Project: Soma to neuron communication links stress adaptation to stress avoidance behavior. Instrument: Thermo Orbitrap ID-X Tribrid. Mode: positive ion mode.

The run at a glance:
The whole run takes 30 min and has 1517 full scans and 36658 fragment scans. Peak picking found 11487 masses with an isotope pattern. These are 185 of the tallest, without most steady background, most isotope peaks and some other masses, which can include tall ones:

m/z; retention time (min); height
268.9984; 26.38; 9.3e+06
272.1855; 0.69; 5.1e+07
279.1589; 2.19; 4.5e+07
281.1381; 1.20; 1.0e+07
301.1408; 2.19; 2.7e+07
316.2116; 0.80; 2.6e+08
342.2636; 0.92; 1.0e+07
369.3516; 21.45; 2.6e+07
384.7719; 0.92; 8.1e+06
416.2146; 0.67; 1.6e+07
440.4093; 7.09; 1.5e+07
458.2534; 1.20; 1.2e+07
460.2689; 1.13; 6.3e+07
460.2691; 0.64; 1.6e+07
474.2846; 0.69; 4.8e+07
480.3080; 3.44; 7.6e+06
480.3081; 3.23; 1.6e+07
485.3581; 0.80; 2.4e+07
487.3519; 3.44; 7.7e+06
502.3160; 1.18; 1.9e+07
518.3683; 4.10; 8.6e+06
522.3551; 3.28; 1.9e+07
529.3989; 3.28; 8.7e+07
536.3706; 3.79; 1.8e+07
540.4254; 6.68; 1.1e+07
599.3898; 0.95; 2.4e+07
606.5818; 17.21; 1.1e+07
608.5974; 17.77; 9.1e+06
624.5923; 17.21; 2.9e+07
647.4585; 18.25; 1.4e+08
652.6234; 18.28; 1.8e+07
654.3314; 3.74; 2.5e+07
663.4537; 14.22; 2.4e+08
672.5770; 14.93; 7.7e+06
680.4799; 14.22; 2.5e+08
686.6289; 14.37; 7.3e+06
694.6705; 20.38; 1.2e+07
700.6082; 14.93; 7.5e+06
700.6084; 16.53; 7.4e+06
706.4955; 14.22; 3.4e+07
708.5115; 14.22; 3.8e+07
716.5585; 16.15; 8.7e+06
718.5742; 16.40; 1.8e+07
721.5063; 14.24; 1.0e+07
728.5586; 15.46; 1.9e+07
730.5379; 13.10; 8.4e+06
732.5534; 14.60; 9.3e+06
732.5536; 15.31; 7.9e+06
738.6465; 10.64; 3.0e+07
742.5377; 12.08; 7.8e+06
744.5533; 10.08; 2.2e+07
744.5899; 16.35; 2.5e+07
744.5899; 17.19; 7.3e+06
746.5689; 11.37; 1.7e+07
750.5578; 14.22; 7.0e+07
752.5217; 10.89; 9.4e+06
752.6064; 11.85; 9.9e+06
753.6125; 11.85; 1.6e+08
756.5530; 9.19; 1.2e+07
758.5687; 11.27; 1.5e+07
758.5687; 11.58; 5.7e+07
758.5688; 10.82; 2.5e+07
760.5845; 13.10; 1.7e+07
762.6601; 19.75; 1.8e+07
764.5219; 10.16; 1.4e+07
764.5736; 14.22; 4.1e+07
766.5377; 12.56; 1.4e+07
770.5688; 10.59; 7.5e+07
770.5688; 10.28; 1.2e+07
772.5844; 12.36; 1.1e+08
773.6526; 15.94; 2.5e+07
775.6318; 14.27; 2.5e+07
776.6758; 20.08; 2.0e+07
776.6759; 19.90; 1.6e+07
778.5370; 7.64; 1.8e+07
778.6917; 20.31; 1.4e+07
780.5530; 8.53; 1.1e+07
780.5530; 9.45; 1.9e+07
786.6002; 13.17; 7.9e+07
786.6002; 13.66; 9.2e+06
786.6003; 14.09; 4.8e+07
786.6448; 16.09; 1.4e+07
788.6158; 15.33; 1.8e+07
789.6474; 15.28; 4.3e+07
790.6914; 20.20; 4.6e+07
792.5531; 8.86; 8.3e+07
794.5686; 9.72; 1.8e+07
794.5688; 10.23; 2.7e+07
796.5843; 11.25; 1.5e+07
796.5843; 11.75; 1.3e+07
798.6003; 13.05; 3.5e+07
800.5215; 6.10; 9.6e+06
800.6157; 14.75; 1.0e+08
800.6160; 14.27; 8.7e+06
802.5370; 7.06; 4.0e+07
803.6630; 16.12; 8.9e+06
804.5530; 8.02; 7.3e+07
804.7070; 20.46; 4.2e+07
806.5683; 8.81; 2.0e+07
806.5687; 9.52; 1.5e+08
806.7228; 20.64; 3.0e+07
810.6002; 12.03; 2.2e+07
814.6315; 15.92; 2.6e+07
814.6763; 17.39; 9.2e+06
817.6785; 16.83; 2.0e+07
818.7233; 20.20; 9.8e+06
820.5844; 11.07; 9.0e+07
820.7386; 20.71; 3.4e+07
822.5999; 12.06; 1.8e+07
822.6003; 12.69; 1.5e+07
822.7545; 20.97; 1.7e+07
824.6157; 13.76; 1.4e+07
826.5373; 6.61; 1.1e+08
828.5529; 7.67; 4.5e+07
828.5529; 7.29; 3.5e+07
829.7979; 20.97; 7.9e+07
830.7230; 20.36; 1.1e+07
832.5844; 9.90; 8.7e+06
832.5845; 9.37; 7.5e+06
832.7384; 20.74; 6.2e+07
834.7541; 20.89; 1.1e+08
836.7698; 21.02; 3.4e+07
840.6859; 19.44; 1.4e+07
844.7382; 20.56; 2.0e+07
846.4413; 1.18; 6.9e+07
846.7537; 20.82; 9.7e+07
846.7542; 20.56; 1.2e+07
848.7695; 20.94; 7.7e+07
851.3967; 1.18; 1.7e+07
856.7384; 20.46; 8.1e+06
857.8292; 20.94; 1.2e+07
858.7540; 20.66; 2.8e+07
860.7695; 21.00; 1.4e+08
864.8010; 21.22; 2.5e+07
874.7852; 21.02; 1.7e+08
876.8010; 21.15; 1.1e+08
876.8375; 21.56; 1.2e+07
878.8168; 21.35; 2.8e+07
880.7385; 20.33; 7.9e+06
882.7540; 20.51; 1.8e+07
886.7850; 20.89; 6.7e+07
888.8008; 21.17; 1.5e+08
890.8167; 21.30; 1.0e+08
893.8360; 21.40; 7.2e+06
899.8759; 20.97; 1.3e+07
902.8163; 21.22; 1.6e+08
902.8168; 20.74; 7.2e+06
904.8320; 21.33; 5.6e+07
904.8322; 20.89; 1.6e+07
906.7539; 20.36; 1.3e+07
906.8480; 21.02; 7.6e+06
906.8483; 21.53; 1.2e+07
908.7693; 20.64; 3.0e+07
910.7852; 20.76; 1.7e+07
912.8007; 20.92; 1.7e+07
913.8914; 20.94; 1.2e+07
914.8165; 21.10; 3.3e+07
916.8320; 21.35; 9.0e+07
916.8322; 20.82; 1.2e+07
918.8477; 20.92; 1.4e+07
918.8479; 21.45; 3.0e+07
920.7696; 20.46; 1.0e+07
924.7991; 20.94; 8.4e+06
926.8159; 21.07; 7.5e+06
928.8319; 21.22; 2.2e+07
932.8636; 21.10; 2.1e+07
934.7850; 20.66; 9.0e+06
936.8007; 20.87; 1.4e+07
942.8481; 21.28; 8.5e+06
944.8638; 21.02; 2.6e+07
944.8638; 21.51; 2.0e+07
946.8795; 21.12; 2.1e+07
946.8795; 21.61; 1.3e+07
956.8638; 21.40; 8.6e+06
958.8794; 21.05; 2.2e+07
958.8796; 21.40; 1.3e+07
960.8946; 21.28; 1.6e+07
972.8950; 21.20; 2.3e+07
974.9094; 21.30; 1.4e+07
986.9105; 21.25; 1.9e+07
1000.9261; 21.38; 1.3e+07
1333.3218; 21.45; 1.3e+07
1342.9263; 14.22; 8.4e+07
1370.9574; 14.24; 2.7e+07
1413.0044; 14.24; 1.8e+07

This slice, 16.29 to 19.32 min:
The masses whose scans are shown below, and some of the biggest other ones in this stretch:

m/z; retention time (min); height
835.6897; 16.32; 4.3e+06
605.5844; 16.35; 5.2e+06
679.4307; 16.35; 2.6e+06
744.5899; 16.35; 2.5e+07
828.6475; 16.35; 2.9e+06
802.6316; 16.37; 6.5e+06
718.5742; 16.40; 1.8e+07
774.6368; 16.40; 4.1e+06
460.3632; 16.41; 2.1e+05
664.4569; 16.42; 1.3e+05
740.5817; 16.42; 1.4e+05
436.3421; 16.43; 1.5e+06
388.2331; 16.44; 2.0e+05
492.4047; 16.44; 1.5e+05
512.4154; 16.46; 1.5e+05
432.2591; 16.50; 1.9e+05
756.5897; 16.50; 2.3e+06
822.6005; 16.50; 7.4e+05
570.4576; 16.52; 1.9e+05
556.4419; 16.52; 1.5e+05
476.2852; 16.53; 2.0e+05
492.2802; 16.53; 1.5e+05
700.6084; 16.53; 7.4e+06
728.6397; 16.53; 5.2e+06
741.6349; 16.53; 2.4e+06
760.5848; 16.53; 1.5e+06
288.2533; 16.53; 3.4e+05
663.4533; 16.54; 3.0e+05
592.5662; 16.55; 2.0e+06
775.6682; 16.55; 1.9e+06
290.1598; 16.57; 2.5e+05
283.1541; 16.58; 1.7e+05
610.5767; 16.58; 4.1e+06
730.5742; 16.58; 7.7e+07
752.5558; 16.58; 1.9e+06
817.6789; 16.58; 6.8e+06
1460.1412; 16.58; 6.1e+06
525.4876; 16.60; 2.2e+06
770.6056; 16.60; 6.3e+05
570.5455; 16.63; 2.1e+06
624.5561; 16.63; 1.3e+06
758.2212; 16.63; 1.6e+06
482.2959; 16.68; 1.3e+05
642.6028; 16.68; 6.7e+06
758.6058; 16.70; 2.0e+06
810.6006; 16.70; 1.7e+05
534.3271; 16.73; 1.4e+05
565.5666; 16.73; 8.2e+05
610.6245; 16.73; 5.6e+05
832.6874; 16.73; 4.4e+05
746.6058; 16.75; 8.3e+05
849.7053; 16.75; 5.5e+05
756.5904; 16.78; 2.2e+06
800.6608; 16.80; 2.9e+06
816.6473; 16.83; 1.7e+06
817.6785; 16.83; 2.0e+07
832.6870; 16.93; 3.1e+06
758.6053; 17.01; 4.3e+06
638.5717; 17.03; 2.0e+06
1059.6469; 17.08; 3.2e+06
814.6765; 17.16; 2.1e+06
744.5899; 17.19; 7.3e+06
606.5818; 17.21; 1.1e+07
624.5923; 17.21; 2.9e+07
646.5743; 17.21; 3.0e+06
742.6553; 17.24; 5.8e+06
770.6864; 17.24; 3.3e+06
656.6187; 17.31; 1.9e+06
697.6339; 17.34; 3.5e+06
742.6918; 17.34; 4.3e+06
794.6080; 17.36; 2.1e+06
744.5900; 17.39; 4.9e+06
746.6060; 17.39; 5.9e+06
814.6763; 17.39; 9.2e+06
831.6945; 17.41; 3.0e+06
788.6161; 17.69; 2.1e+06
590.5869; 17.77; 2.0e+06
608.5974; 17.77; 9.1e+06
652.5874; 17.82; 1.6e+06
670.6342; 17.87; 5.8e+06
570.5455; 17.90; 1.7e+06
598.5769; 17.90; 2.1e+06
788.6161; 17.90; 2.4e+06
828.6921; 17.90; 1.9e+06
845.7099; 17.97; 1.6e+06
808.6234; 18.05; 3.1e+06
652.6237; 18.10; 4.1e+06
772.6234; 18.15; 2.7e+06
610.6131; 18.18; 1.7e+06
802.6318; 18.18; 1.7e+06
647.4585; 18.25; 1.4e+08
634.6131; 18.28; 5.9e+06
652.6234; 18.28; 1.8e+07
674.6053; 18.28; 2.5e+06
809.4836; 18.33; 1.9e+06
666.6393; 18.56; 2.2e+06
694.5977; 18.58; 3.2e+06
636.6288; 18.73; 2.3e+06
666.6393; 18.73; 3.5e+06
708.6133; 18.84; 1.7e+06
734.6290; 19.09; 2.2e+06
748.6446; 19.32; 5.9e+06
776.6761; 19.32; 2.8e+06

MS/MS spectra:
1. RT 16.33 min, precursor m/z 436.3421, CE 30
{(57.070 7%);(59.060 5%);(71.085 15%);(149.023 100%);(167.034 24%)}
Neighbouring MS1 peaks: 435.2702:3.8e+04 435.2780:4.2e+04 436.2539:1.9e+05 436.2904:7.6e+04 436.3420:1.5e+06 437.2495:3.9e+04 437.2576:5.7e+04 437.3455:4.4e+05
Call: Ion C26H46NO4+, likely [M+NH4]+ of C26H42O4; structure open. Class: Benzene and substituted derivatives.
Annotated peaks:
  m/z 57.070 C4H9+
  m/z 71.085 C5H11+
  m/z 149.023 C8H5O3+
  m/z 167.034 C8H7O4+

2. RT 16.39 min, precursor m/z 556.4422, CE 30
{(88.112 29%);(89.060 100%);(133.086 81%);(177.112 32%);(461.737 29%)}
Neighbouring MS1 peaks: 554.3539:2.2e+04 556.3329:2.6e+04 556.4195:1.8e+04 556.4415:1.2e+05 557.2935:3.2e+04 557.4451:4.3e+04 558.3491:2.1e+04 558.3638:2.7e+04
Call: Ion formula C28H62NO9+; adduct and structure open.
Annotated peaks:
  m/z 89.060 C4H9O2+
  m/z 133.086 C6H13O3+
  m/z 177.112 C8H17O4+

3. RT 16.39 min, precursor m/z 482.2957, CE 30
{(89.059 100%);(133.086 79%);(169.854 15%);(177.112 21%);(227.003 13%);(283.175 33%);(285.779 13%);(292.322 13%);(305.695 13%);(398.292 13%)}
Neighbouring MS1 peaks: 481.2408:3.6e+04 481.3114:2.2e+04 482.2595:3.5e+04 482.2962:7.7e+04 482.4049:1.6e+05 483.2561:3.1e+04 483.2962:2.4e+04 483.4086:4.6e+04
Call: Ion formula C22H44NO10+; adduct and structure open.
Annotated peaks:
  m/z 89.059 C4H9O2+
  m/z 133.086 C6H13O3+
  m/z 177.112 C8H17O4+
  m/z 283.175 C12H27O7+ (loss of C10H17NO3)

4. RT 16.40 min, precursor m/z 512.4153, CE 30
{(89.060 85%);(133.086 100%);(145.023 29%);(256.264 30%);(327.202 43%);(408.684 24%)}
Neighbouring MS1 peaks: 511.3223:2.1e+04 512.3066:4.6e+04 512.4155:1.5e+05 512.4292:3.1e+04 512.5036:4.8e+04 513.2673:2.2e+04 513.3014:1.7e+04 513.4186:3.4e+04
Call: Ion formula C26H58NO8+; adduct and structure open. Class: Organooxygen compounds.
Annotated peaks:
  m/z 89.060 C4H9O2+
  m/z 133.086 C6H13O3+
  m/z 256.264 C16H34NO+

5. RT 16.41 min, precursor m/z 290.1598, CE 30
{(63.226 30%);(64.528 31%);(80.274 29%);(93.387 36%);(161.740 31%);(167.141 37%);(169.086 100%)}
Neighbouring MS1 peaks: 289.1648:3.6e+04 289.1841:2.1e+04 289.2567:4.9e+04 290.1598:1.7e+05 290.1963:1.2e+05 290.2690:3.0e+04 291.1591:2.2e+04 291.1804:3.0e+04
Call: Ion formula C13H24NO6+; adduct and structure open. A better scan would help confirm this. Some main peaks are unassigned, so the spectrum may be mixed.

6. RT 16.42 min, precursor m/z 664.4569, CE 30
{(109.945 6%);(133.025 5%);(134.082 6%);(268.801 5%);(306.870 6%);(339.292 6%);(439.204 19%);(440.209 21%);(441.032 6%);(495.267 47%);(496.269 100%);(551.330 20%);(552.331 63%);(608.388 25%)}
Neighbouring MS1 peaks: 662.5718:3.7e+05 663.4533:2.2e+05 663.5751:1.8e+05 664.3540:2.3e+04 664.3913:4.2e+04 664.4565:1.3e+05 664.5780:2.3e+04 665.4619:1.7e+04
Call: Ion formula C42H64O4P+; adduct and structure open. What was isolated is the M+1 isotope of that ion.

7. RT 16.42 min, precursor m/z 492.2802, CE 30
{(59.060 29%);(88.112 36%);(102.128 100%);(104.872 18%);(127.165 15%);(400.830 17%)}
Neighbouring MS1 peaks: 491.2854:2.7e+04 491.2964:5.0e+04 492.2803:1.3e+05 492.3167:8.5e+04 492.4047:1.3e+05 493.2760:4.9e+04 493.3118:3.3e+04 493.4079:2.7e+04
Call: Fragments with one fitting formula: 102.128 C6H16N+, 88.112 C5H14N+, 59.060 C2H7N2+. The spectrum may be mixed.

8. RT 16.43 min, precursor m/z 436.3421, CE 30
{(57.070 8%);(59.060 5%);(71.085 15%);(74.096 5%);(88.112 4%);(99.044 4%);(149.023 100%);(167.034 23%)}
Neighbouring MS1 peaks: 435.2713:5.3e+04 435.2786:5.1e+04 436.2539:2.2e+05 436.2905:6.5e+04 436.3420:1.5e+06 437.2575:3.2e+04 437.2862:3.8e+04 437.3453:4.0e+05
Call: Ion C26H46NO4+, likely [M+NH4]+ of C26H42O4; structure open. Class: Benzene and substituted derivatives.
Annotated peaks:
  m/z 57.070 C4H9+
  m/z 71.085 C5H11+
  m/z 99.044 C5H7O2+
  m/z 149.023 C8H5O3+
  m/z 167.034 C8H7O4+

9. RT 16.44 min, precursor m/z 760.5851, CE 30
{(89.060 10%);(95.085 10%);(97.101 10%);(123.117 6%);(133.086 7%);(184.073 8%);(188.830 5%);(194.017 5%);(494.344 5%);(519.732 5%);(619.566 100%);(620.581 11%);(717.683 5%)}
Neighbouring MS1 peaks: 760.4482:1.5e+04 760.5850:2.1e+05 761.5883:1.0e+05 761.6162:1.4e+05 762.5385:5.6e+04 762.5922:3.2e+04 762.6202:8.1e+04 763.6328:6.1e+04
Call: Ion formula C42H83NO8P+; adduct and structure open. Class: Glycerophospholipids.
Annotated peaks:
  m/z 95.085 C7H11+
  m/z 97.101 C7H13+
  m/z 123.117 C9H15+
  m/z 184.073 C5H15NO4P+
  m/z 619.566 C40H75O4+ (loss of C2H8NO4P)

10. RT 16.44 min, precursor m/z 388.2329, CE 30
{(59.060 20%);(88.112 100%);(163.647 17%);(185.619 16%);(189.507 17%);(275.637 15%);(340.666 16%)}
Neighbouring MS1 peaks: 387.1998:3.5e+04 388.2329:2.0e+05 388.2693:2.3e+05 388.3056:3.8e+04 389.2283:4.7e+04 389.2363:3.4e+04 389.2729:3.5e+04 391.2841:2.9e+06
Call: Tentative composition C19H34NO7+. Another ion of the same compound would help confirm this. Some main peaks are unassigned, so the spectrum may be mixed. The spectrum may be mixed.

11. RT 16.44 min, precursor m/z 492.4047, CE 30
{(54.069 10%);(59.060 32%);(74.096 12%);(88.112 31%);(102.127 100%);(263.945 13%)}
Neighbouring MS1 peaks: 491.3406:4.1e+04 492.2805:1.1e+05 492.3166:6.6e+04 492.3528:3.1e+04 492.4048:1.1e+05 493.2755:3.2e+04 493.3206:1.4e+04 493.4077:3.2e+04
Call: Tentative composition C30H54NO4+. The spectrum may be mixed.
Annotated peaks:
  m/z 74.096 C4H12N+
  m/z 88.112 C5H14N+
  m/z 102.127 C6H16N+

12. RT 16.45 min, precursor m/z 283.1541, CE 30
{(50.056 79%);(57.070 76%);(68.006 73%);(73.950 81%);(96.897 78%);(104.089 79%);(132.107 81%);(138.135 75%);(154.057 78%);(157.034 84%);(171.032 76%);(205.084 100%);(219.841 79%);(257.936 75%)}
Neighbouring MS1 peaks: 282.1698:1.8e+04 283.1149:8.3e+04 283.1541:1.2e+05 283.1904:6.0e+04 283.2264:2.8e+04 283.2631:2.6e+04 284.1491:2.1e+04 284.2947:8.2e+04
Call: Tentative composition C15H23O5+. Another ion of the same compound would help confirm this. Some main peaks are unassigned, so the spectrum may be mixed. The spectrum may be mixed.

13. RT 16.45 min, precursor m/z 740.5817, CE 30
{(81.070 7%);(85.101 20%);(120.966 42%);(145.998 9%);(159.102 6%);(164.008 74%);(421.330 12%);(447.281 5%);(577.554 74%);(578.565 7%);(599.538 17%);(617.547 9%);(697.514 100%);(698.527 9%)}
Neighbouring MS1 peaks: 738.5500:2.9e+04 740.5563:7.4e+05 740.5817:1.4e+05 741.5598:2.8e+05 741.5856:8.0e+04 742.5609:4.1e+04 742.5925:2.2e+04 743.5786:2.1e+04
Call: Fragments with one fitting formula: 85.101 C6H13+, 81.070 C6H9+. The spectrum may be mixed.

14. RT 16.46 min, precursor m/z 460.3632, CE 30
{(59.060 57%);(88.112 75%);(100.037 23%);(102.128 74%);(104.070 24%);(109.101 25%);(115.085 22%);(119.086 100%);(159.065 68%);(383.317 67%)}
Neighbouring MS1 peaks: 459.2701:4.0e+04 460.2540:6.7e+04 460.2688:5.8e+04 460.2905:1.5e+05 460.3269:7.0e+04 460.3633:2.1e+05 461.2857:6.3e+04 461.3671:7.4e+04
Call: Tentative composition C25H50NO6+. The spectrum may be mixed.
Annotated peaks:
  m/z 109.101 C8H13+
  m/z 119.086 C9H11+
  m/z 159.065 C7H11O4+

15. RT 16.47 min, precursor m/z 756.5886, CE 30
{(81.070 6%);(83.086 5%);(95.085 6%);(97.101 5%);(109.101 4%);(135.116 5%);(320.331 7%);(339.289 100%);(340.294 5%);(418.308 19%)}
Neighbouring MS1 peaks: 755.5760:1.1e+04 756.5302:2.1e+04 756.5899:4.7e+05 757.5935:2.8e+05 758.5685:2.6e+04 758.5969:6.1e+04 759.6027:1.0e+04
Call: Lipid PE O-38:3 (C43H82NO7P, [M+H]+); chains and positions are not fixed.
Annotated peaks:
  m/z 81.070 C6H9+
  m/z 83.086 C6H11+
  m/z 95.085 C7H11+
  m/z 97.101 C7H13+
  m/z 109.101 C8H13+
  m/z 135.116 C10H15+
  m/z 320.331 C22H42N+
  m/z 339.289 C21H39O3+
  m/z 418.308 C22H45NO4P+

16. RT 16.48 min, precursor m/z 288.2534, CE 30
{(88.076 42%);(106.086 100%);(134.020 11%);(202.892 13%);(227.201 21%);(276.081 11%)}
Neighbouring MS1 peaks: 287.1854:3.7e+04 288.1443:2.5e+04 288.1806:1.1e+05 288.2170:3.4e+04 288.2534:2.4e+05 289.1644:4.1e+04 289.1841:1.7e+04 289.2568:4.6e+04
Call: [M+H]+ of C16H33NO3: Lauryl diethanolamide, CCCCCCCCCCCC(=O)N(CCO)CCO, or an isomer much like it. Class: Fatty Acyls.
Annotated peaks:
  m/z 88.076 C4H10NO+
  m/z 106.086 C4H12NO2+ (loss of C12H22O)
  m/z 227.201 C14H27O2+ (loss of C2H7NO)
Candidates for C16H33NO3 [M+H]+, with the chance of each:
  Lauryl diethanolamide, CCCCCCCCCCCC(=O)N(CCO)CCO, p=0.16
  other, p=0.84

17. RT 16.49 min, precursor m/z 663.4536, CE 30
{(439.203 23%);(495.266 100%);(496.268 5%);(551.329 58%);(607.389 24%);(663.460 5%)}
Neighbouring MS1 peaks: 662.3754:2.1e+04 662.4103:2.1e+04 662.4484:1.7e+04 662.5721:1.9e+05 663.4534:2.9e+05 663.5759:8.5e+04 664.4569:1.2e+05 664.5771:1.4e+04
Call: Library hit: Tris(2,4-di-tert-butylphenyl)phosphate; C42H63O4P; [M+H]+; CC(C)(C)c1ccc(OP(=O)(Oc2ccc(C(C)(C)C)cc2C(C)(C)C)Oc2ccc(C(C)(C)C)cc2C(C)(C)C)c(C(C)(C)C)c1. Regioisomers cannot be ruled out by MS2. (Organic acids and derivatives / Organic phosphoric acids and derivatives).
Annotated peaks:
  m/z 439.203 C26H32O4P+
  m/z 495.266 C30H40O4P+ (loss of C12H24)
  m/z 551.329 C34H48O4P+ (loss of C8H16)
  m/z 607.389 C38H56O4P+ (loss of C4H8)
  m/z 663.460 C42H64O4P+ (precursor)

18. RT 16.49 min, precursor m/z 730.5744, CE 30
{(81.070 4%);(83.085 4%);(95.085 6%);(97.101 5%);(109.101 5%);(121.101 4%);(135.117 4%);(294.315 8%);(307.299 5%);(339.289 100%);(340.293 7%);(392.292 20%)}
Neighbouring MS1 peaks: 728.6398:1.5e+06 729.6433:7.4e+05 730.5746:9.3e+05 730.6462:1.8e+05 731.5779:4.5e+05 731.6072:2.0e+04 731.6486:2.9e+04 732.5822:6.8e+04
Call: Ion formula C41H81NO7P+; adduct and structure open. Class: Glycerophospholipids.
Annotated peaks:
  m/z 81.070 C6H9+
  m/z 83.085 C6H11+
  m/z 95.085 C7H11+
  m/z 97.101 C7H13+
  m/z 109.101 C8H13+
  m/z 121.101 C9H13+
  m/z 135.117 C10H15+
  m/z 294.315 C20H40N+
  m/z 307.299 C21H39O+
  m/z 339.289 C21H39O3+
  m/z 392.292 C20H43NO4P+

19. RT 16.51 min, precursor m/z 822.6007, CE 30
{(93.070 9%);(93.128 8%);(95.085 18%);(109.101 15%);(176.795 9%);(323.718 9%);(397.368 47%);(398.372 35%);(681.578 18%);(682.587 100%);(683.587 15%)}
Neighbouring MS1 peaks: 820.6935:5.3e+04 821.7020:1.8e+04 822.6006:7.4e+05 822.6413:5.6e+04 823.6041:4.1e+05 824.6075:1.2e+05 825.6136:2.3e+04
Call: Lipid PE 42:5 (C47H84NO8P, [M+H]+); chains and positions are not fixed.
Annotated peaks:
  m/z 93.070 C7H9+
  m/z 95.085 C7H11+
  m/z 109.101 C8H13+
  m/z 397.368 C25H49O3+
  m/z 682.587 C41H81NO4P+ (loss of C6H4O4)

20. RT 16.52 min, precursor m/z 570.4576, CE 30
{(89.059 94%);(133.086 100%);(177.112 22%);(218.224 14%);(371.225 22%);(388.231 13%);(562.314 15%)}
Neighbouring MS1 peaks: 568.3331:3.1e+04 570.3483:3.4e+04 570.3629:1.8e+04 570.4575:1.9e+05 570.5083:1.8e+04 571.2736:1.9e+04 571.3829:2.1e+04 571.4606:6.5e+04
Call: Ion C29H64NO9+, likely [M+NH4]+ of C29H60O9; structure open. Class: Organooxygen compounds.
Annotated peaks:
  m/z 89.059 C4H9O2+
  m/z 133.086 C6H13O3+
  m/z 177.112 C8H17O4+
Candidates for C29H60O9 [M+NH4]+, with the chance of each:
  CCCCCCCCCCCC(C)OCCOCCOCCOCCOCCOCCOCCOCCO, p=0.26
  CCCCCCCCCCCCCOCCOCCOCCOCCOCCOCCOCCOCCO, p=0.14
  CCCCCCCCCCC(CC)OCCOCCOCCOCCOCCOCCOCCOCCO (in silico), p=0.04
  CCCCCCC(CCCCCC)OCCOCCOCCOCCOCCOCCOCCOCCO (in silico), p=0.03
  other, p=0.53

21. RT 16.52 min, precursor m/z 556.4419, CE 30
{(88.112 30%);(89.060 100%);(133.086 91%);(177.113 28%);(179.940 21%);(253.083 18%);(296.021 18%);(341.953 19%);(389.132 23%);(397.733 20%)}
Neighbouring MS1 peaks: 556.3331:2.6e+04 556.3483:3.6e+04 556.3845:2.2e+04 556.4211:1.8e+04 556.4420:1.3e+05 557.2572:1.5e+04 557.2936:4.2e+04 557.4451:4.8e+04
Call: Ion formula C28H62NO9+; adduct and structure open.
Annotated peaks:
  m/z 89.060 C4H9O2+
  m/z 133.086 C6H13O3+
  m/z 177.113 C8H17O4+

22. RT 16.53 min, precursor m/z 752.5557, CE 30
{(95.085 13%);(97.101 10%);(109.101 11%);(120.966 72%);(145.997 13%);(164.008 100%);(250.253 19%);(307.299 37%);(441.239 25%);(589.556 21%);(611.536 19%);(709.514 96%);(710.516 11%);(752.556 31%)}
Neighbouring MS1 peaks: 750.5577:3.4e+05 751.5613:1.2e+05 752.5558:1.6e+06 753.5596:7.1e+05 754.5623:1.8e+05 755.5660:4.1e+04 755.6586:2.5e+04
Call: Elutes with scan 18, and the two masses fit one molecule, C41H80NO7P, as [M+H]+ there and [M+Na]+ here. Likely the lipid PE O-36:2 (C41H80NO7P, [M+Na]+). Another ion of the same compound would help confirm this.
Annotated peaks:
  m/z 95.085 C7H11+
  m/z 97.101 C7H13+
  m/z 109.101 C8H13+
  m/z 145.997 C2H6NNaO3P+
  m/z 164.008 C2H8NNaO4P+
  m/z 250.253 C17H32N+
  m/z 307.299 C21H39O+
  m/z 589.556 C39H73O3+ (loss of C2H7NNaO4P)
  m/z 611.536 C39H72NaO3+ (loss of C2H8NO4P)
  m/z 709.514 C39H75NaO7P+ (loss of C2H5N)
  m/z 752.556 C41H80NNaO7P+ (precursor)

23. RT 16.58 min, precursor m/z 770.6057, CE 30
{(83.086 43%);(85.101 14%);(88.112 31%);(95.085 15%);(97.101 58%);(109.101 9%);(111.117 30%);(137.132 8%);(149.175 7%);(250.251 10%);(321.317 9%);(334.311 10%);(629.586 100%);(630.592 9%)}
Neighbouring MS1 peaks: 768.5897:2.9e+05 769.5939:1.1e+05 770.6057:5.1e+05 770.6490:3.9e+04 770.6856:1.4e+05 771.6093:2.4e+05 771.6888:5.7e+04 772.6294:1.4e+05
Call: Ion formula C44H85NO7P+; adduct and structure open. Class: Glycerophospholipids.
Annotated peaks:
  m/z 83.086 C6H11+
  m/z 85.101 C6H13+
  m/z 88.112 C5H14N+
  m/z 95.085 C7H11+
  m/z 97.101 C7H13+
  m/z 109.101 C8H13+
  m/z 111.117 C8H15+
  m/z 137.132 C10H17+
  m/z 629.586 C42H77O3+ (loss of C2H8NO4P)

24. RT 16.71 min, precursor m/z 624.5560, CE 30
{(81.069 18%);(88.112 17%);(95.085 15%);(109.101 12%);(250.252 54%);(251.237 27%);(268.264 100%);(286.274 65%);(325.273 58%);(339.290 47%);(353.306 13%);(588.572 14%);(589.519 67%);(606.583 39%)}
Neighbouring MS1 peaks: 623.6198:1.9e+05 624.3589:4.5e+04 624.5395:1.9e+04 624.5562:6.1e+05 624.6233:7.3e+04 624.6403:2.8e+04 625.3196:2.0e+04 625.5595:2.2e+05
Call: Ion formula C38H74NO5+; adduct and structure open. Class: Glycerolipids.
Annotated peaks:
  m/z 81.069 C6H9+
  m/z 95.085 C7H11+
  m/z 109.101 C8H13+
  m/z 250.252 C17H32N+
  m/z 251.237 C17H31O+
  m/z 268.264 C17H34NO+
  m/z 286.274 C17H36NO2+
  m/z 325.273 C20H37O3+
  m/z 589.519 C38H69O4+ (loss of H2O + NH3)

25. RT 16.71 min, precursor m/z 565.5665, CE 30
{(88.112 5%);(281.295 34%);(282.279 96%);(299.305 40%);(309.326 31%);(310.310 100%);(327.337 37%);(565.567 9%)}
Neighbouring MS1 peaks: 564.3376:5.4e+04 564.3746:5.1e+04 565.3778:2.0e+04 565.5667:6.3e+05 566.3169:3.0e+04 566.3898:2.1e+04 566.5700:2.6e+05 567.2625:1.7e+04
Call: Ion formula C36H73N2O2+; adduct and structure open. Class: Fatty Acyls.
Annotated peaks:
  m/z 88.112 C5H14N+
  m/z 281.295 C18H37N2+
  m/z 282.279 C18H36NO+
  m/z 299.305 C18H39N2O+
  m/z 309.326 C20H41N2+
  m/z 310.310 C20H40NO+
  m/z 327.337 C20H43N2O+
  m/z 565.567 C36H73N2O2+ (precursor)

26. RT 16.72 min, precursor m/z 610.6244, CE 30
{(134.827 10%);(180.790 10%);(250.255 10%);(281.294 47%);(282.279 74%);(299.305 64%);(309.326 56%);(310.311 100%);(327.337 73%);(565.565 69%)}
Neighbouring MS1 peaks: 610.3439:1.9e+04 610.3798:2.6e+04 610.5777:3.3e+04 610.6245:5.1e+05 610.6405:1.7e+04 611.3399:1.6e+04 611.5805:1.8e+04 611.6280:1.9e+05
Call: Level 4: C38H79N3O2 | [M+H]+.
Annotated peaks:
  m/z 281.294 C18H37N2+
  m/z 282.279 C18H36NO+
  m/z 299.305 C18H39N2O+
  m/z 309.326 C20H41N2+
  m/z 310.311 C20H40NO+
  m/z 327.337 C20H43N2O+
  m/z 565.565 C36H73N2O2+ (loss of C2H7N)

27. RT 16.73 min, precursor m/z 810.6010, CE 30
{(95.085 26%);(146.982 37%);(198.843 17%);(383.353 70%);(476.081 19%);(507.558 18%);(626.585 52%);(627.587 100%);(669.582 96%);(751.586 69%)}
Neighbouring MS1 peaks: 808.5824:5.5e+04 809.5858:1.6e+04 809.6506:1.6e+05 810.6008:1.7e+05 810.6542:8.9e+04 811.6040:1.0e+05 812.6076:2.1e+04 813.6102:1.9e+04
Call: Ion C46H85NO8P+, likely [M+H]+ of C46H84NO8P; structure open. Class: Glycerophospholipids.
Annotated peaks:
  m/z 95.085 C7H11+
  m/z 626.585 C42H76NO2+ (loss of C4H9O6P)
  m/z 669.582 C44H77O4+ (loss of C2H8NO4P)
  m/z 751.586 C44H82NO6P+•

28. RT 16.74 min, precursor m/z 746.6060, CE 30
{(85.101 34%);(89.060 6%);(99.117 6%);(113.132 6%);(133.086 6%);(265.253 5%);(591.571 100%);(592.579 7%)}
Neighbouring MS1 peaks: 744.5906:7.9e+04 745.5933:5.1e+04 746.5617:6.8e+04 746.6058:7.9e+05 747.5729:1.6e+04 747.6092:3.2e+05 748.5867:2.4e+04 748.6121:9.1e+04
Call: Tentative composition C42H85NO7P+.
Annotated peaks:
  m/z 85.101 C6H13+
  m/z 99.117 C7H15+
  m/z 113.132 C8H17+
  m/z 265.253 C18H33O+
  m/z 591.571 C39H75O3+ (loss of C3H10NO4P)

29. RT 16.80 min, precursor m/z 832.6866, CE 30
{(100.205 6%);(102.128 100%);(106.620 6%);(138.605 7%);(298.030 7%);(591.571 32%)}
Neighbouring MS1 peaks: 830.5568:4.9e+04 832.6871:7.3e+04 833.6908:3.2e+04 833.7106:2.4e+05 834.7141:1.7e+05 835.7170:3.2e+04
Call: Ion C47H94NO10+, likely [M+H]+ of C47H93NO10; structure open. A better scan would help confirm this.
Annotated peaks:
  m/z 102.128 C6H16N+
  m/z 591.571 C39H75O3+

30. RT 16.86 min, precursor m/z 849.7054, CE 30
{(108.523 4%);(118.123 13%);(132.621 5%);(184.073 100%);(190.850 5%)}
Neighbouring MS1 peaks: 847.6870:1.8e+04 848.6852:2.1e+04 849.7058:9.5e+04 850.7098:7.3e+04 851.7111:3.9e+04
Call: Tentative composition C47H98N2O8P+.
Annotated peaks:
  m/z 118.123 C6H16NO+
  m/z 184.073 C5H15NO4P+

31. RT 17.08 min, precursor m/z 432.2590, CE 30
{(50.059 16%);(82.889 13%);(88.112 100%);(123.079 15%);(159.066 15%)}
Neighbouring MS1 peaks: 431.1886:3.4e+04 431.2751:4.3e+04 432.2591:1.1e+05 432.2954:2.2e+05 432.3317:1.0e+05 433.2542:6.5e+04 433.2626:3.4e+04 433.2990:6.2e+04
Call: Fragments with one fitting formula: 159.066 C8H7N4+, 88.112 C5H14N+. The spectrum may be mixed.

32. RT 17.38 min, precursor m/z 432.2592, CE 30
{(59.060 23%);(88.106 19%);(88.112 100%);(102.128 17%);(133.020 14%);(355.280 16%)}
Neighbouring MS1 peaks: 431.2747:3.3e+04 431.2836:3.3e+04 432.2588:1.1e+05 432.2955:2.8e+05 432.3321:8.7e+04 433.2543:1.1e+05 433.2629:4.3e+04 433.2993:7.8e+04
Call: Fragments with one fitting formula: 102.128 C6H16N+, 88.112 C5H14N+, 59.060 C2H7N2+. The spectrum may be mixed.

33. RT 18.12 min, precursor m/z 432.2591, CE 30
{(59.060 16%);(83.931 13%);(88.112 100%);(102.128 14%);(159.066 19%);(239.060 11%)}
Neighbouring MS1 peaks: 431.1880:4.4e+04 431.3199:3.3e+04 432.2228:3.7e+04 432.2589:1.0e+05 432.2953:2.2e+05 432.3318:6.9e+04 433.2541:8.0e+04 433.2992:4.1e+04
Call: Fragments with one fitting formula: 102.128 C6H16N+, 88.112 C5H14N+, 59.060 C2H7N2+. The spectrum may be mixed.

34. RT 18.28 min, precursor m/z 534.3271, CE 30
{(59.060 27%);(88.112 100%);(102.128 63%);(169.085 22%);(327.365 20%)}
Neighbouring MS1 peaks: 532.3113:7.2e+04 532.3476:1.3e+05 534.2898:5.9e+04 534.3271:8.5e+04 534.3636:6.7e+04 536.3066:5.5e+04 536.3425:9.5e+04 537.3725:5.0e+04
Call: Fragments with one fitting formula: 102.128 C6H16N+, 88.112 C5H14N+, 59.060 C2H7N2+. The spectrum may be mixed.

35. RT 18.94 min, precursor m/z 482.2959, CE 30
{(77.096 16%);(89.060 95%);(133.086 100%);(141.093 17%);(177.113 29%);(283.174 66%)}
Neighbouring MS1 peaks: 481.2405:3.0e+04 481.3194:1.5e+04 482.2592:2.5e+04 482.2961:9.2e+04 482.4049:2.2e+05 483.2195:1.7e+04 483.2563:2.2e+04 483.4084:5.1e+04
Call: Ion formula C22H44NO10+; adduct and structure open.
Annotated peaks:
  m/z 89.060 C4H9O2+
  m/z 133.086 C6H13O3+
  m/z 177.113 C8H17O4+
  m/z 283.174 C12H27O7+ (loss of C10H17NO3)

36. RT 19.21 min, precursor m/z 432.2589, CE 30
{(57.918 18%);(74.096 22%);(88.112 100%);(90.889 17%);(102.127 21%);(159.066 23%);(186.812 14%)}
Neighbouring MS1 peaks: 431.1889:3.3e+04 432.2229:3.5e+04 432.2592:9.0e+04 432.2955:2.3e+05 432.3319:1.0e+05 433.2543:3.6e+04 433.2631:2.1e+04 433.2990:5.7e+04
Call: Fragments with one fitting formula: 102.127 C6H16N+, 88.112 C5H14N+, 74.096 C4H12N+. The spectrum may be mixed.

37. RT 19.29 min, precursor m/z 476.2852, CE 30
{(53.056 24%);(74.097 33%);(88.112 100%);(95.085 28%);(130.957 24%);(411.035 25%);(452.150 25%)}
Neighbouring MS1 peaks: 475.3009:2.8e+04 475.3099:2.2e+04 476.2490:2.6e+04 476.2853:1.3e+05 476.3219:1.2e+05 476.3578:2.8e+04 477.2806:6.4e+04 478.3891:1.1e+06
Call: Fragments with one fitting formula: 95.085 C7H11+, 88.112 C5H14N+, 74.097 C4H12N+. Formula candidates: C23H42NO9+, score 0.53. The spectrum may be mixed.

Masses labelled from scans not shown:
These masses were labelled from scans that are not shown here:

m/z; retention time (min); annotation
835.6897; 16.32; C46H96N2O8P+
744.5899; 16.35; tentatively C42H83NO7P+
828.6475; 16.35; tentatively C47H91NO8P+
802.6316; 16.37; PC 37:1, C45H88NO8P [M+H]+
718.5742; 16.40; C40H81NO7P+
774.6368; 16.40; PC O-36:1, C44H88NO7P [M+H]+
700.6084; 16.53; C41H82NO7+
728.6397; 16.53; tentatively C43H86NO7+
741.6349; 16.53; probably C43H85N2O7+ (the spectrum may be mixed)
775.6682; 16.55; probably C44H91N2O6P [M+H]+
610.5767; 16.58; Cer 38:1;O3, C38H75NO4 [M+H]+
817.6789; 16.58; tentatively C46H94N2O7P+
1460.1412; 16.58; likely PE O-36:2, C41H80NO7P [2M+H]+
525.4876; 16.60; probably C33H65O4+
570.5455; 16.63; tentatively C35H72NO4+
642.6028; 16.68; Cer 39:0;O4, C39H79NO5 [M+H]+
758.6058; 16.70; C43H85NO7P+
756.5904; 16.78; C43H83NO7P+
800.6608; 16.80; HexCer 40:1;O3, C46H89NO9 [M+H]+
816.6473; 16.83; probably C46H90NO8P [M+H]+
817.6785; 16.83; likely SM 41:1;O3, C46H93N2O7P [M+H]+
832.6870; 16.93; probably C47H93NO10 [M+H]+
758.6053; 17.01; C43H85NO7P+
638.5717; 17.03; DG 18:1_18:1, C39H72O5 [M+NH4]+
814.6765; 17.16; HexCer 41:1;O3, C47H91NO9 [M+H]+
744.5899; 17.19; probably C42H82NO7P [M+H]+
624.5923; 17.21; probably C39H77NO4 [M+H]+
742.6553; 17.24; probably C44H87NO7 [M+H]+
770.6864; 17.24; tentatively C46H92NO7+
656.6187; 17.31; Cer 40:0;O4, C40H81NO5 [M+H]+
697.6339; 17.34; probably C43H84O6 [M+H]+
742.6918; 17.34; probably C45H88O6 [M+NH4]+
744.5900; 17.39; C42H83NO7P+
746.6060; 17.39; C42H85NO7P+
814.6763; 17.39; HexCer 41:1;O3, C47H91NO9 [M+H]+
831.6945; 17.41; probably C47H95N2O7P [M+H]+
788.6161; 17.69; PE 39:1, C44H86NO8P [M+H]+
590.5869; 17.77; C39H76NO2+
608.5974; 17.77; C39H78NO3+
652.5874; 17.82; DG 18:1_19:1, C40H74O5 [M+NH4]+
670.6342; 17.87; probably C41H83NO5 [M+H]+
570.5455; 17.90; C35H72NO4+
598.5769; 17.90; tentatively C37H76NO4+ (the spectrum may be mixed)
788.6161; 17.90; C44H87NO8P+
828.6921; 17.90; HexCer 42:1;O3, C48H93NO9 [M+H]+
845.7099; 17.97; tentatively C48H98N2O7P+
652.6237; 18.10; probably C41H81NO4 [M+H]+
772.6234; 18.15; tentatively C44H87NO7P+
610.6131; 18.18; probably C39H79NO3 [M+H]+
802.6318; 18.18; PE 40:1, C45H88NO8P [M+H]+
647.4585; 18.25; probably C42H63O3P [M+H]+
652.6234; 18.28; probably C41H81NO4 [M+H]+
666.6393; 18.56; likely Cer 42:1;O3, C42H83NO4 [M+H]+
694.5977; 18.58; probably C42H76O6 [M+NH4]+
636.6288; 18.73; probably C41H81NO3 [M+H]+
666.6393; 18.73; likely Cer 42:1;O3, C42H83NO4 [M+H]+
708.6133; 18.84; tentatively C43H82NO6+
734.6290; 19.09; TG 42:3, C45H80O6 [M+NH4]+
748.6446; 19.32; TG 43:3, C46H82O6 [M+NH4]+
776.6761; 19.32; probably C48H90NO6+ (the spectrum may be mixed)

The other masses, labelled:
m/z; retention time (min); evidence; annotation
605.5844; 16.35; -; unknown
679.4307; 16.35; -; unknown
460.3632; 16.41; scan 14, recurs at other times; tentatively C25H50NO6+ (the spectrum may be mixed) (perhaps background, or a peak's tail)
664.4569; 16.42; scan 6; perhaps an isotope peak of C42H64O4P+
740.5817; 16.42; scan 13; unknown
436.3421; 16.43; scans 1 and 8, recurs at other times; probably C26H42O4 [M+NH4]+ (perhaps background, or a peak's tail)
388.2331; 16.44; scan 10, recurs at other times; tentatively C19H34NO7+ (the spectrum may be mixed) (perhaps background, or a peak's tail)
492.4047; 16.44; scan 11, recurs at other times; tentatively C30H54NO4+ (the spectrum may be mixed) (perhaps background, or a peak's tail)
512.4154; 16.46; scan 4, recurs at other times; C26H58NO8+ (perhaps background, or a peak's tail)
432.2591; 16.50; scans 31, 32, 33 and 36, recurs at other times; unknown (perhaps background, or a peak's tail)
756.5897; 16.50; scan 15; PE O-38:3, C43H82NO7P [M+H]+
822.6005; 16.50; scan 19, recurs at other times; PE 42:5, C47H84NO8P [M+H]+ (perhaps background, or a peak's tail)
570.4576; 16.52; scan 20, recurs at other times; probably C29H60O9 [M+NH4]+ (perhaps background, or a peak's tail)
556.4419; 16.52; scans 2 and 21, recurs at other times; C28H62NO9+ (perhaps background, or a peak's tail)
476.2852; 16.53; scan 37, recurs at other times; unknown (perhaps background, or a peak's tail)
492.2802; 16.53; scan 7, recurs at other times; unknown (perhaps background, or a peak's tail)
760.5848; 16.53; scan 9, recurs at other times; C42H83NO8P+ (perhaps background, or a peak's tail)
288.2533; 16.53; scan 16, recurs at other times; Lauryl diethanolamide or an isomer, C16H33NO3 [M+H]+, usually a lab contaminant (perhaps background, or a peak's tail)
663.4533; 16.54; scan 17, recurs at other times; putatively Tris(2,4-di-tert-butylphenyl)phosphate, C42H63O4P [M+H]+, usually a lab contaminant (perhaps background, or a peak's tail)
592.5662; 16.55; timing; probably [M+H-H2O]+ of the molecule that gives 610.5767 (Cer 38:1;O3)
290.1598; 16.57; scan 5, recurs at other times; probably C13H24NO6+ (the spectrum may be mixed) (perhaps background, or a peak's tail)
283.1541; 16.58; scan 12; tentatively C15H23O5+ (the spectrum may be mixed)
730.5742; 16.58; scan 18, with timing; probably [M+H]+ of the molecule that gives 752.5558 (likely PE O-36:2)
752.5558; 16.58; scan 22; likely PE O-36:2, C41H80NO7P [M+Na]+
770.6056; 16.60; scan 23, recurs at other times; C44H85NO7P+ (perhaps background, or a peak's tail)
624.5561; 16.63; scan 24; C38H74NO5+
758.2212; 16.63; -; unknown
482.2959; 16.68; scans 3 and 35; C22H44NO10+
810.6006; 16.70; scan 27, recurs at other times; probably C46H84NO8P [M+H]+ (perhaps background, or a peak's tail)
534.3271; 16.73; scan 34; unknown
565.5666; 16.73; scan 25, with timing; C36H73N2O2+, probably an in-source fragment of the molecule that gives 610.6245 (C38H79N3O2)
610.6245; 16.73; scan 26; probably C38H79N3O2 [M+H]+
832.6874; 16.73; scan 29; probably C47H93NO10 [M+H]+
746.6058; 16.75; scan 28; tentatively C42H85NO7P+
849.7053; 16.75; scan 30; tentatively C47H98N2O8P+
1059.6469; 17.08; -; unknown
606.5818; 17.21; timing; probably [M+H-H2O]+ of the molecule that gives 624.5923 (C39H77NO4)
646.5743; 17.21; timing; probably [M+Na]+ of the molecule that gives 624.5923 (C39H77NO4)
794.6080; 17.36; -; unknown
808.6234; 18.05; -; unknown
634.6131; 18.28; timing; probably [M+H-H2O]+ of the molecule that gives 652.6234 (C41H81NO4)
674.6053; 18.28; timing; probably [M+Na]+ of the molecule that gives 652.6234 (C41H81NO4)
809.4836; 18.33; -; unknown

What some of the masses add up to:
- At 16.58 min, 2 masses probably come from one molecule, likely PE O-36:2 (C41H80NO7P): 752.5558 [M+Na]+ and 730.5742 [M+H]+.
- At 16.58 min, 2 masses probably come from one molecule, Cer 38:1;O3 (C38H75NO4): 610.5767 [M+H]+ and 592.5662 [M+H-H2O]+.
- At 16.73 min, 2 masses probably come from one molecule, C38H79N3O2: 610.6245 [M+H]+ and 565.5666 fragment.
- At 17.21 min, 3 masses probably come from one molecule, C39H77NO4: 624.5923 [M+H]+, 646.5743 [M+Na]+ and 606.5818 [M+H-H2O]+.
- At 18.28 min, 3 masses probably come from one molecule, C41H81NO4: 652.6234 [M+H]+, 674.6053 [M+Na]+ and 634.6131 [M+H-H2O]+.